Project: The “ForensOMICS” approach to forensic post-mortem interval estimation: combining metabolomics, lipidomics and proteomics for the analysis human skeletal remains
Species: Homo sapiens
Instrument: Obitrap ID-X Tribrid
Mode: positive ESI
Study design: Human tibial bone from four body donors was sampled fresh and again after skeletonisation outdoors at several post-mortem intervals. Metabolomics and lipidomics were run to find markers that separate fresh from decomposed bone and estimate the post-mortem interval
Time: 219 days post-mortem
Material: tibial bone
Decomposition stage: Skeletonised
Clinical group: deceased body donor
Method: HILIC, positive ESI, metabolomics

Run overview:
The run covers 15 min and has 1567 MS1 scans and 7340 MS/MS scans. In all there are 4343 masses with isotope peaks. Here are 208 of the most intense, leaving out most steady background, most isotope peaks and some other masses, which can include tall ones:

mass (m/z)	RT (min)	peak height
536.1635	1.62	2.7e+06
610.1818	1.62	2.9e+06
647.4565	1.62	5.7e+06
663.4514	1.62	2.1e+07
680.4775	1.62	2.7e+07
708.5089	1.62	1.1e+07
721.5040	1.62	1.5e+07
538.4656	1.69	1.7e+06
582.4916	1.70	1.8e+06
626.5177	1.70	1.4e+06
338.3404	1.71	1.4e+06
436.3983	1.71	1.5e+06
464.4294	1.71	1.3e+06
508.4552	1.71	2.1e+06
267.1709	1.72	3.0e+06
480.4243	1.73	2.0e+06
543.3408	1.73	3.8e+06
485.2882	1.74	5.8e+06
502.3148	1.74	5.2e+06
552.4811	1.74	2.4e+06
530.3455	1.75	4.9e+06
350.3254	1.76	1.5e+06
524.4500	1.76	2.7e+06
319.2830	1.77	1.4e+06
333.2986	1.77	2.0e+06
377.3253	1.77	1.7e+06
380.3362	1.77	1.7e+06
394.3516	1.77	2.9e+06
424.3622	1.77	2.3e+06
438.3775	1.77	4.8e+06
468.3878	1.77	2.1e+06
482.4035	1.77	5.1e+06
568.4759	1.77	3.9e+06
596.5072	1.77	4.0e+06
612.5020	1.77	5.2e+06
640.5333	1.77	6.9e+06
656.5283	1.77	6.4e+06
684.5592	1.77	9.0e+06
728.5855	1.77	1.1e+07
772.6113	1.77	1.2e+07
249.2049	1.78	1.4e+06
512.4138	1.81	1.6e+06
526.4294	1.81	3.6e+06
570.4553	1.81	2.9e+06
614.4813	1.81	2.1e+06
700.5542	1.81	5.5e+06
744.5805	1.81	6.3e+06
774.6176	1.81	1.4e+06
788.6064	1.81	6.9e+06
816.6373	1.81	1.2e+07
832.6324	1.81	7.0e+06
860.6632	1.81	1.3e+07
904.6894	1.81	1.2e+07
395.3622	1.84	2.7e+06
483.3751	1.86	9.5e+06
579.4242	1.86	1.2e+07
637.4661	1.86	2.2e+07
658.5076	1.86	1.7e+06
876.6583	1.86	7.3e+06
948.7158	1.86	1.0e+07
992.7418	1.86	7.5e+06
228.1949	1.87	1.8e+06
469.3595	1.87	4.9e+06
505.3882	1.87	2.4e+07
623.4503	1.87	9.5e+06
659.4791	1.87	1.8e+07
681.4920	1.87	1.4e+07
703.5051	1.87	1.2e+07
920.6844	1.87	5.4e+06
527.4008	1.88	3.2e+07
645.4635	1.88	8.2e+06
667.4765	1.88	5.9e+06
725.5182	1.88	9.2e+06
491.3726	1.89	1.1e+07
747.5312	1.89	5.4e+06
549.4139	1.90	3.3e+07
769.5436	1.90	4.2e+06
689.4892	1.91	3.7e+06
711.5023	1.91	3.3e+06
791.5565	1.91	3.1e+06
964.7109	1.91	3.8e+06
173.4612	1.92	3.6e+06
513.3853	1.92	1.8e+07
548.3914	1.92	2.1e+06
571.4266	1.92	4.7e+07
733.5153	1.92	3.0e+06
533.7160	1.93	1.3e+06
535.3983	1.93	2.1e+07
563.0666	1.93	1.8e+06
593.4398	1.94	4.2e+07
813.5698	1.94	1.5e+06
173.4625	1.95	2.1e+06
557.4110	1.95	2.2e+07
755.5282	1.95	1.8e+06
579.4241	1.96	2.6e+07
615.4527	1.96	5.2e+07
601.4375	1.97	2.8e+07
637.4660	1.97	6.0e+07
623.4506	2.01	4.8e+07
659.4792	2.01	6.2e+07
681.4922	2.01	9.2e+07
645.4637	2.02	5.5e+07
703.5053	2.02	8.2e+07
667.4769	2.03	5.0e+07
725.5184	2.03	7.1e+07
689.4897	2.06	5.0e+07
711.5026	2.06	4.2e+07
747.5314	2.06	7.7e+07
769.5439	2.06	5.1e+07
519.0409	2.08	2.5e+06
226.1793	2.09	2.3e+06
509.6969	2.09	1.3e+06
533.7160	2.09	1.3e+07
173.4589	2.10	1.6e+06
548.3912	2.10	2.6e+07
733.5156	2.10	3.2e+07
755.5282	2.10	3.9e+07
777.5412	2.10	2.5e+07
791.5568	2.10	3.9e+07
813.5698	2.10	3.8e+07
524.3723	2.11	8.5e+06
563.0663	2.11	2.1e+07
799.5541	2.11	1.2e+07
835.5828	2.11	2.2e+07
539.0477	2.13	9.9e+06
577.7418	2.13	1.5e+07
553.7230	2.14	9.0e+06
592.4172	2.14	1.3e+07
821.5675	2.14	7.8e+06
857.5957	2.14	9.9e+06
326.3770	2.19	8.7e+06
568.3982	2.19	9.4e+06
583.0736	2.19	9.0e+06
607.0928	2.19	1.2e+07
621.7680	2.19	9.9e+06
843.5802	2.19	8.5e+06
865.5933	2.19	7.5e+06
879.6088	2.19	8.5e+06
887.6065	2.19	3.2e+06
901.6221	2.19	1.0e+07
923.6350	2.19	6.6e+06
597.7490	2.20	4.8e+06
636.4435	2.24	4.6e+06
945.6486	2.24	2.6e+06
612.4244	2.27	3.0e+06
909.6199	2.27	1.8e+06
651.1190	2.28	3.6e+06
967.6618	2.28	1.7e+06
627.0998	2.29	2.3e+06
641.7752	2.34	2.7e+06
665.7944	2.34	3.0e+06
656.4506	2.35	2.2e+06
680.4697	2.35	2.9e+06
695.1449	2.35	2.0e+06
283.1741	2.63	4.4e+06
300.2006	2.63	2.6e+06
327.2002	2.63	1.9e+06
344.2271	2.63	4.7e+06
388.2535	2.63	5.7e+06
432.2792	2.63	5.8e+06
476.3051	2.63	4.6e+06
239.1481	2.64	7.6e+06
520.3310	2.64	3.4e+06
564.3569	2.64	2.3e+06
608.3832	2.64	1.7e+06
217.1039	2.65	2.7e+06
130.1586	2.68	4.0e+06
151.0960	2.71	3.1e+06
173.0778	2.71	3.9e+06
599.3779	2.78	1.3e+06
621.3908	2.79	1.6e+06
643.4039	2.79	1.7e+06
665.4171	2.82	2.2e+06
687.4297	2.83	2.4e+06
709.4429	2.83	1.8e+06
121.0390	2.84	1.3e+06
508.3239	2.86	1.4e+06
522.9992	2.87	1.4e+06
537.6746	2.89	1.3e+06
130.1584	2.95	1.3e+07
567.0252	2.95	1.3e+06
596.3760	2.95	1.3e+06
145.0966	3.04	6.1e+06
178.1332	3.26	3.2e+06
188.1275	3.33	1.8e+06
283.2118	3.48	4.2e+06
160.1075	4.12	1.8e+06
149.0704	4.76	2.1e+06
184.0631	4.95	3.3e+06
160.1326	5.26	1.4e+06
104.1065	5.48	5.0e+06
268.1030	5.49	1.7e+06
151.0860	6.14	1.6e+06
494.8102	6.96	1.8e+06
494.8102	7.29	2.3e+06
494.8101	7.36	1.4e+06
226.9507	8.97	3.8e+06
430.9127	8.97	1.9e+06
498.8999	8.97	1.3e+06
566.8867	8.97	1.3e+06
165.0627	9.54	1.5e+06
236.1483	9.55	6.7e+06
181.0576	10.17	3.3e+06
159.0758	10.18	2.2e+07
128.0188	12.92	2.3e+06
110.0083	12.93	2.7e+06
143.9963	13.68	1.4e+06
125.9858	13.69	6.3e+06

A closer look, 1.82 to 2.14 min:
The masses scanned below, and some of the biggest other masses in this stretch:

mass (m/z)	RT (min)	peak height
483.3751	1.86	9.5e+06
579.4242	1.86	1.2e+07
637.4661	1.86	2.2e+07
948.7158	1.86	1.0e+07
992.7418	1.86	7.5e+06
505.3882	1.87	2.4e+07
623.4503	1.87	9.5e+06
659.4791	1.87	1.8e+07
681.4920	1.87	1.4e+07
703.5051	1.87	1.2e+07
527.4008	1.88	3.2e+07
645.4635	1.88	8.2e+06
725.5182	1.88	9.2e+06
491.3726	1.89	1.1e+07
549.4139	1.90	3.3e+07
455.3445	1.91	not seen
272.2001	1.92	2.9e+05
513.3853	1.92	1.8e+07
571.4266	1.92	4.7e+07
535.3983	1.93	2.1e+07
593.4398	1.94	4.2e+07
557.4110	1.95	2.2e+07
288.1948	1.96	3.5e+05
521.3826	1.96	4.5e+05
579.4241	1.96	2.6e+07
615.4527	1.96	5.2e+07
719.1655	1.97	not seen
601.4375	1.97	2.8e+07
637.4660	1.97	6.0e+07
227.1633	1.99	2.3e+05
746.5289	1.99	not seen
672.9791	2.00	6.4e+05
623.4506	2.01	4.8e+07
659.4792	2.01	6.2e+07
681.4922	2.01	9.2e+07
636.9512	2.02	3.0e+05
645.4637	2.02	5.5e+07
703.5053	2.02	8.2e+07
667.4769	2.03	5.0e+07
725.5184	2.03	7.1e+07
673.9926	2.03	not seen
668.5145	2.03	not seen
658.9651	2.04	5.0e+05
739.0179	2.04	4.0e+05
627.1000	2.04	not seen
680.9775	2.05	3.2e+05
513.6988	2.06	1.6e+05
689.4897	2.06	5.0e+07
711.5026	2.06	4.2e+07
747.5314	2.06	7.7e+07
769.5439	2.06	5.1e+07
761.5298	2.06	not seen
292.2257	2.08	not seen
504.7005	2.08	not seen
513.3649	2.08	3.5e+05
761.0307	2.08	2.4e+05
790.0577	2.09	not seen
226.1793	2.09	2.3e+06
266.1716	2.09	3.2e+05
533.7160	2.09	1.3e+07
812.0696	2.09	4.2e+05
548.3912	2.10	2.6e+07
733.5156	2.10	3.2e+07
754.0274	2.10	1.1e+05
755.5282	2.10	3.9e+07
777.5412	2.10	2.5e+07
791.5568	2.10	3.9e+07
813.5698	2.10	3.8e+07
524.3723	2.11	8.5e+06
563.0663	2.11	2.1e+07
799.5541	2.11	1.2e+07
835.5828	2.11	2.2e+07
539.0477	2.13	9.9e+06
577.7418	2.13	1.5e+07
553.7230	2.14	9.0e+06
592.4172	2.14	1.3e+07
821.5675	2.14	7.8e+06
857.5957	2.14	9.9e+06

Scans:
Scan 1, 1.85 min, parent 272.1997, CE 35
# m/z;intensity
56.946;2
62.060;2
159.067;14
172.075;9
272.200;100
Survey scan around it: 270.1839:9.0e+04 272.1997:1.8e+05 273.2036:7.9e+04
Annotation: Tentatively 2-Nonylquinolin-4(1h)-One, CCCCCCCCCc1cc(=O)c2ccccc2[nH]1 (C18H25NO, [M+H]+). This scan alone may not settle the call.
Assigned peaks:
62.060 C2H8NO+
159.067 C10H9NO+•
172.075 C11H10NO+
272.200 C18H26NO+ (precursor)
Chance of each structure for C18H25NO [M+H]+:
61% 2-Nonylquinolin-4(1h)-One, CCCCCCCCCc1cc(=O)c2ccccc2[nH]1
4% 3-methyl-2-octyl-1H-quinolin-4-one, CCCCCCCCc1[nH]c2ccccc2c(=O)c1C
35% not listed

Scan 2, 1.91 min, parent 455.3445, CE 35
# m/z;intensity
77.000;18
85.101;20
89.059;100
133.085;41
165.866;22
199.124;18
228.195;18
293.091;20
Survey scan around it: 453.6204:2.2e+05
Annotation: No confident match or formula.

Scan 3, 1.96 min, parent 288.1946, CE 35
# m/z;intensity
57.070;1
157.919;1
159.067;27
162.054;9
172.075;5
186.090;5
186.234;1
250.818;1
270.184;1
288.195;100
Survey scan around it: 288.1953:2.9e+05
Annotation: The ion is C18H26NO2+.
Assigned peaks:
57.070 C4H9+
159.067 C10H9NO+•
162.054 C9H8NO2+
172.075 C11H10NO+
186.090 C12H12NO+
270.184 C18H24NO+ (H2O lost)
288.195 C18H26NO2+ (precursor)

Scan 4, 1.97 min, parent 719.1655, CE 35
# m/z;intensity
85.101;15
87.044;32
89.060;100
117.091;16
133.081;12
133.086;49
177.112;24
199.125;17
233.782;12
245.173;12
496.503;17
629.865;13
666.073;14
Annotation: Unassigned.

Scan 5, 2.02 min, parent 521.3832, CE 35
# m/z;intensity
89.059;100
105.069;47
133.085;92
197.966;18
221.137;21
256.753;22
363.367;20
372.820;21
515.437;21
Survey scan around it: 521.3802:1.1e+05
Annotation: Likely multiply charged ion. Another ion of the same compound would help confirm this.

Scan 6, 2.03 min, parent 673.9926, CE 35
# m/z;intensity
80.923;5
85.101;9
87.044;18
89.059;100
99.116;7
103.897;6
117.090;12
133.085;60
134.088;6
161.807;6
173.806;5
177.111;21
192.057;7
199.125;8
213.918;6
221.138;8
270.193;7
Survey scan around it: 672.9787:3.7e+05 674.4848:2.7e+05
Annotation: Unknown.

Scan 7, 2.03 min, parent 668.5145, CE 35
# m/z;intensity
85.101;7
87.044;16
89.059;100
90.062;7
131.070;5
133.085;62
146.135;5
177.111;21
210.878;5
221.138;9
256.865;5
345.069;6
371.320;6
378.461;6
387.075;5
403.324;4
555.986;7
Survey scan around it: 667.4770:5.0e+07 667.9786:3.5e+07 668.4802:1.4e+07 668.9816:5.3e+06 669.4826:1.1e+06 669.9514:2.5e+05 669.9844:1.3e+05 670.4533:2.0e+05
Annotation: Unassigned.

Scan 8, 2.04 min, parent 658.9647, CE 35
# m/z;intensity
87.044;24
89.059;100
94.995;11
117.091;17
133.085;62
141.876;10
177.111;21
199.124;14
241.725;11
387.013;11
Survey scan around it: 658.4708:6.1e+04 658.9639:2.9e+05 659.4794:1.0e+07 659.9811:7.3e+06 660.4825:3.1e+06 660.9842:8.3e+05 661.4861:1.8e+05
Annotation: Unassigned. The spectrum may be mixed.

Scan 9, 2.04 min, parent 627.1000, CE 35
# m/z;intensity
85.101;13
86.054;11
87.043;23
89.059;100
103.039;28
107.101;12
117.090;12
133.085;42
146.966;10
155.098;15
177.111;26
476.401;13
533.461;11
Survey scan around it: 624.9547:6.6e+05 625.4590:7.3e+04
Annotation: Candidate ion formulas, none certain: C26H27O16S+ 0.15.

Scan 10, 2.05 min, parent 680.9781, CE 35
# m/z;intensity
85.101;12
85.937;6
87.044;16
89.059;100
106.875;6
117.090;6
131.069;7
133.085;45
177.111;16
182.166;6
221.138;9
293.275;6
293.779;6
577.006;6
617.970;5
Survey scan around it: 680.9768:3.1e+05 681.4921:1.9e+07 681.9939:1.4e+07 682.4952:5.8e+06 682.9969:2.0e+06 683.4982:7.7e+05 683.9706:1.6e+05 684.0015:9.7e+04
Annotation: Unknown. The spectrum may be mixed.

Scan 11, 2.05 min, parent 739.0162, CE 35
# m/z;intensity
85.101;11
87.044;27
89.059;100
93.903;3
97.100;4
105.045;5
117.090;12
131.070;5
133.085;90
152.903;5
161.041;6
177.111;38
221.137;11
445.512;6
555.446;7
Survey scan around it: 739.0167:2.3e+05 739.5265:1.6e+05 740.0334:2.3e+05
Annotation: Not annotated.

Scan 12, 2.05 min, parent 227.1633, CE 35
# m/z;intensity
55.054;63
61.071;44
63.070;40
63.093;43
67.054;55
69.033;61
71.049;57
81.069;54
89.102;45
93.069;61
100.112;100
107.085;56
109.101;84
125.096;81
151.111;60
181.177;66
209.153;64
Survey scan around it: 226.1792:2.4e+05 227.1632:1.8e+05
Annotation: The ion is C13H23O3+.
Assigned peaks:
55.054 C4H7+
67.054 C5H7+
69.033 C4H5O+
71.049 C4H7O+
81.069 C6H9+
93.069 C7H9+
107.085 C8H11+
109.101 C8H13+
125.096 C8H13O+
151.111 C10H15O+ (C3H8O2 lost)
209.153 C13H21O2+ (H2O lost)
Chance of each structure:
8% CC=CC(=O)CC1CCC(C)C(CCO)O1 as [M+H]+
5% CC(O)C=CC1C2(C)COC1(C)CC(O)C2 as [M+H]+
5% Byssofarnesin, CC(C)=CCCC12COC(C)(CCC1O)O2 as [M+H]+
4% 7-Megastigmene-3,5,6,9-tetraol, CC(O)C=CC1(O)C(C)(C)CC(O)CC1(C)O as [M+H-H2O]+
78% not listed

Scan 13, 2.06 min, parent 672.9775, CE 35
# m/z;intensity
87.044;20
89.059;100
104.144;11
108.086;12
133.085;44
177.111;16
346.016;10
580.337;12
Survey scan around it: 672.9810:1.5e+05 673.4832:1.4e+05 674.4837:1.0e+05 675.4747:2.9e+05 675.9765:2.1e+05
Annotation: Unassigned.

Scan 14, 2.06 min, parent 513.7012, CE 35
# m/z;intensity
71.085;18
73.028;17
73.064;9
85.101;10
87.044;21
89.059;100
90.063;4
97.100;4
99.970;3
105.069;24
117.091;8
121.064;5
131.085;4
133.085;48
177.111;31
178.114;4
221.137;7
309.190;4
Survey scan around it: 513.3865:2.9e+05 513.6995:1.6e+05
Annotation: No confident match or formula. The spectrum may be mixed.

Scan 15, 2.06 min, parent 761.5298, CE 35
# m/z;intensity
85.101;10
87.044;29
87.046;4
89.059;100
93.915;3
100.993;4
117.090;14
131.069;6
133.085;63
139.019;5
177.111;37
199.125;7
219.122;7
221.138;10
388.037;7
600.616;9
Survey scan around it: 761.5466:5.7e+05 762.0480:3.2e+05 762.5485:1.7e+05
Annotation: No confident match or formula.

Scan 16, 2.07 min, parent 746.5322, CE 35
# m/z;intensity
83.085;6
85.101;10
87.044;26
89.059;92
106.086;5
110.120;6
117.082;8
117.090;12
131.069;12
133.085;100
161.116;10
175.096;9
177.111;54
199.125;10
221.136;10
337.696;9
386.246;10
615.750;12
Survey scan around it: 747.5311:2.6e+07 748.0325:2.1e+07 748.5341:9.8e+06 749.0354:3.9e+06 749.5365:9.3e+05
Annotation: Unknown.

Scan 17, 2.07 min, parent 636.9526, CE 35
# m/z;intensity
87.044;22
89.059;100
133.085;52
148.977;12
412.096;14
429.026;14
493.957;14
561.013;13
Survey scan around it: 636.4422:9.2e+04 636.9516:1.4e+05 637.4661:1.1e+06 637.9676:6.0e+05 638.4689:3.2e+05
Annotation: Not annotated. The spectrum may be mixed.

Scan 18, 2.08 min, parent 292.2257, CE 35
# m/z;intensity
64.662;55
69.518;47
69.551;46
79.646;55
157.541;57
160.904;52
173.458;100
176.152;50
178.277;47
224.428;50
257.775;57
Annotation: Best ion formula, uncertain: C18H30NO2+. Some main peaks are unassigned, so the spectrum may be mixed.

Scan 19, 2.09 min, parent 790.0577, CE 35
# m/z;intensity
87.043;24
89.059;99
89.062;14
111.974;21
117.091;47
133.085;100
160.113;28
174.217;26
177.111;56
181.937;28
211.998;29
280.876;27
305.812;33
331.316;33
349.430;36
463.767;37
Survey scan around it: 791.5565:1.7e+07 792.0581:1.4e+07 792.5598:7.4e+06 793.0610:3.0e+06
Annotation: Unassigned.

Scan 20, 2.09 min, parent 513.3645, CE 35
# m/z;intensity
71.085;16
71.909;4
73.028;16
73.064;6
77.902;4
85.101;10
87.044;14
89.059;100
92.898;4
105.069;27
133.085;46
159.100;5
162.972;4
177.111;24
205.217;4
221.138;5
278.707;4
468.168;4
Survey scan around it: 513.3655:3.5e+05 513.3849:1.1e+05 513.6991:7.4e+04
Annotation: Unknown.

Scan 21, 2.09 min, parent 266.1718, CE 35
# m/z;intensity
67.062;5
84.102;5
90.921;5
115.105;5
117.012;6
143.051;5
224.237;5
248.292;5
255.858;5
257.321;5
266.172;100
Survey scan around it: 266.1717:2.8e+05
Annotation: The ion is C13H25NNaO3+. Another ion of the same compound would help confirm this.

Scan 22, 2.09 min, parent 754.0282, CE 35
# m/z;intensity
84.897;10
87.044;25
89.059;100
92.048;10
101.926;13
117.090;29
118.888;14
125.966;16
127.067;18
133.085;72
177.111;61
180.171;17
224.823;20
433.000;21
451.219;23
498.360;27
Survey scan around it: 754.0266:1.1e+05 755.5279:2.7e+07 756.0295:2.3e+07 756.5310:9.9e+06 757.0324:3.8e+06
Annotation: No annotation.

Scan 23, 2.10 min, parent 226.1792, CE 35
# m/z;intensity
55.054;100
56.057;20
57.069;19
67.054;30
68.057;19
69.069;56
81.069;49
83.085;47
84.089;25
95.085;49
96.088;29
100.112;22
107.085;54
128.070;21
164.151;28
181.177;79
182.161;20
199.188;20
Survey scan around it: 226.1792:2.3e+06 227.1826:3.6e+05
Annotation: Best ion formula, uncertain: C13H24NO2+.
Assigned peaks:
55.054 C4H7+
57.069 C4H9+
67.054 C5H7+
69.069 C5H9+
81.069 C6H9+
83.085 C6H11+
95.085 C7H11+
100.112 C6H14N+
107.085 C8H11+
128.070 C6H10NO2+ (C7H14 lost)

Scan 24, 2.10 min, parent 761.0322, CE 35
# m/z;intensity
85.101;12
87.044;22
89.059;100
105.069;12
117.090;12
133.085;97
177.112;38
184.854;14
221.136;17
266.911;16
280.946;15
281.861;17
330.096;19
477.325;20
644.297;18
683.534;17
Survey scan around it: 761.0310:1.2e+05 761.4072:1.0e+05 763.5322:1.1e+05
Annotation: Unknown.

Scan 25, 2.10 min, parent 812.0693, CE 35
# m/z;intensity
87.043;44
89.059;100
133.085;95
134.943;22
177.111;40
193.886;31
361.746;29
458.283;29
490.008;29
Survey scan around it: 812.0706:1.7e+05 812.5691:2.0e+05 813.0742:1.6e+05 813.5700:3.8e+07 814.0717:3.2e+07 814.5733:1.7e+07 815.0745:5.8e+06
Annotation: No confident match or formula. The spectrum may be mixed.

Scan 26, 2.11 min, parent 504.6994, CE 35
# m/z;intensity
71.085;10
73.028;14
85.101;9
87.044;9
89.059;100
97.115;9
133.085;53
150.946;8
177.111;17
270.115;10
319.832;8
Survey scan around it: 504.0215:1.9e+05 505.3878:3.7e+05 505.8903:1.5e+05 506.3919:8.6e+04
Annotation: Unknown.

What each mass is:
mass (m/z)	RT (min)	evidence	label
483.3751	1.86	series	probably a PEG-type polymer or detergent, one of a series 44.026 Da apart in neutral mass
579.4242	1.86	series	probably a PEG-type polymer or detergent, one of a series 44.026 Da apart in neutral mass
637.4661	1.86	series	probably a PEG-type polymer or detergent, one of a series 44.026 Da apart in neutral mass
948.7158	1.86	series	probably a PEG-type polymer or detergent, one of a series 44.026 Da apart in neutral mass
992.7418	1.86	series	probably a PEG-type polymer or detergent, one of a series 44.026 Da apart in neutral mass
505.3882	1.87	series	probably a PEG-type polymer or detergent, one of a series 44.026 Da apart in neutral mass
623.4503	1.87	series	probably a PEG-type polymer or detergent, one of a series 44.026 Da apart in neutral mass
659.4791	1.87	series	probably a PEG-type polymer or detergent, one of a series 44.026 Da apart in neutral mass
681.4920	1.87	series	probably a PEG-type polymer or detergent, one of a series 44.026 Da apart in neutral mass
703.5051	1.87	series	probably a PEG-type polymer or detergent, one of a series 44.026 Da apart in neutral mass
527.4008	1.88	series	probably a PEG-type polymer or detergent, one of a series 44.026 Da apart in neutral mass
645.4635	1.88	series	probably a PEG-type polymer or detergent, one of a series 44.026 Da apart in neutral mass
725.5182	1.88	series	probably a PEG-type polymer or detergent, one of a series 44.026 Da apart in neutral mass
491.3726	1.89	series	probably a PEG-type polymer or detergent, one of a series 44.026 Da apart in neutral mass
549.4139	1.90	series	probably a PEG-type polymer or detergent, one of a series 44.026 Da apart in neutral mass
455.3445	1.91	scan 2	unknown
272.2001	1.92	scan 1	tentatively 2-Nonylquinolin-4(1h)-One, C18H25NO [M+H]+
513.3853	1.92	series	probably a PEG-type polymer or detergent, one of a series 44.026 Da apart in neutral mass
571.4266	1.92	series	probably a PEG-type polymer or detergent, one of a series 44.026 Da apart in neutral mass
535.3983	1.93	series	probably a PEG-type polymer or detergent, one of a series 44.026 Da apart in neutral mass
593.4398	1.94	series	probably a PEG-type polymer or detergent, one of a series 44.026 Da apart in neutral mass
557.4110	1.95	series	probably a PEG-type polymer or detergent, one of a series 44.026 Da apart in neutral mass
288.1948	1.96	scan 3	C18H26NO2+
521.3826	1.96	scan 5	probably a multiply charged ion, in a PEG-type series, so probably a contaminant
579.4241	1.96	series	probably a PEG-type polymer or detergent, one of a series 44.026 Da apart in neutral mass
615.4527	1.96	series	probably a PEG-type polymer or detergent, one of a series 44.026 Da apart in neutral mass
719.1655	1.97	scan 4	unknown
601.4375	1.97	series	probably a PEG-type polymer or detergent, one of a series 44.026 Da apart in neutral mass
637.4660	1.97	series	probably a PEG-type polymer or detergent, one of a series 44.026 Da apart in neutral mass
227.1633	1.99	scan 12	C13H23O3+
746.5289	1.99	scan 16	unknown
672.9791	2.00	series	probably a PEG-type polymer or detergent, one of a series 44.026 Da apart in neutral mass
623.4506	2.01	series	probably a PEG-type polymer or detergent, one of a series 44.026 Da apart in neutral mass
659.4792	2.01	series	probably a PEG-type polymer or detergent, one of a series 44.026 Da apart in neutral mass
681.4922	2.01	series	probably a PEG-type polymer or detergent, one of a series 44.026 Da apart in neutral mass
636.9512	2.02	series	probably a PEG-type polymer or detergent, one of a series 44.026 Da apart in neutral mass
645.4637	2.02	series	probably a PEG-type polymer or detergent, one of a series 44.026 Da apart in neutral mass
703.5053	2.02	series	probably a PEG-type polymer or detergent, one of a series 44.026 Da apart in neutral mass
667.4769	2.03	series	probably a PEG-type polymer or detergent, one of a series 44.026 Da apart in neutral mass
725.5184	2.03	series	probably a PEG-type polymer or detergent, one of a series 44.026 Da apart in neutral mass
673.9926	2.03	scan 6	unknown
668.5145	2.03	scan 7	unknown
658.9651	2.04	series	probably a PEG-type polymer or detergent, one of a series 44.026 Da apart in neutral mass
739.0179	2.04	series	probably a PEG-type polymer or detergent, one of a series 44.026 Da apart in neutral mass
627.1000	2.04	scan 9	unknown
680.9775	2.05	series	probably a PEG-type polymer or detergent, one of a series 44.026 Da apart in neutral mass
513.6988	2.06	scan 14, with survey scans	probably an isotope peak of 513.3649
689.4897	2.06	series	probably a PEG-type polymer or detergent, one of a series 44.026 Da apart in neutral mass
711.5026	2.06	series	probably a PEG-type polymer or detergent, one of a series 44.026 Da apart in neutral mass
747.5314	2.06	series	probably a PEG-type polymer or detergent, one of a series 44.026 Da apart in neutral mass
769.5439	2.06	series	probably a PEG-type polymer or detergent, one of a series 44.026 Da apart in neutral mass
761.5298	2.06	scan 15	unknown
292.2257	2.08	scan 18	tentatively C18H30NO2+ (the spectrum may be mixed) (not in the survey scan, so doubtful)
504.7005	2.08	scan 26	unknown
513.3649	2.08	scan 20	unknown
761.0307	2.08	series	probably a PEG-type polymer or detergent, one of a series 44.026 Da apart in neutral mass
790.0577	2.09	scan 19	unknown
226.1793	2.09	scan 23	tentatively C13H24NO2+
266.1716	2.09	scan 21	probably C13H25NNaO3+
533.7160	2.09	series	probably a PEG-type polymer or detergent, one of a series 44.026 Da apart in neutral mass
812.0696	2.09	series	probably a PEG-type polymer or detergent, one of a series 44.026 Da apart in neutral mass
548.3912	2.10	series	probably a PEG-type polymer or detergent, one of a series 44.026 Da apart in neutral mass
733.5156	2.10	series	probably a PEG-type polymer or detergent, one of a series 44.026 Da apart in neutral mass
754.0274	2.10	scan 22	unknown
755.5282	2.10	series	probably a PEG-type polymer or detergent, one of a series 44.026 Da apart in neutral mass
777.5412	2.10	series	probably a PEG-type polymer or detergent, one of a series 44.026 Da apart in neutral mass
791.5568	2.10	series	probably a PEG-type polymer or detergent, one of a series 44.026 Da apart in neutral mass
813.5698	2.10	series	probably a PEG-type polymer or detergent, one of a series 44.026 Da apart in neutral mass
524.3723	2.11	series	probably a PEG-type polymer or detergent, one of a series 44.026 Da apart in neutral mass
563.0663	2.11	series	probably a PEG-type polymer or detergent, one of a series 44.026 Da apart in neutral mass
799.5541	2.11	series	probably a PEG-type polymer or detergent, one of a series 44.026 Da apart in neutral mass
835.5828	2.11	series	probably a PEG-type polymer or detergent, one of a series 44.026 Da apart in neutral mass
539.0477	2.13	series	probably a PEG-type polymer or detergent, one of a series 44.026 Da apart in neutral mass
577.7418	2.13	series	probably a PEG-type polymer or detergent, one of a series 44.026 Da apart in neutral mass
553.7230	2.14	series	probably a PEG-type polymer or detergent, one of a series 44.026 Da apart in neutral mass
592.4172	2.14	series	probably a PEG-type polymer or detergent, one of a series 44.026 Da apart in neutral mass
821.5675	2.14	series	probably a PEG-type polymer or detergent, one of a series 44.026 Da apart in neutral mass
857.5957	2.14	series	probably a PEG-type polymer or detergent, one of a series 44.026 Da apart in neutral mass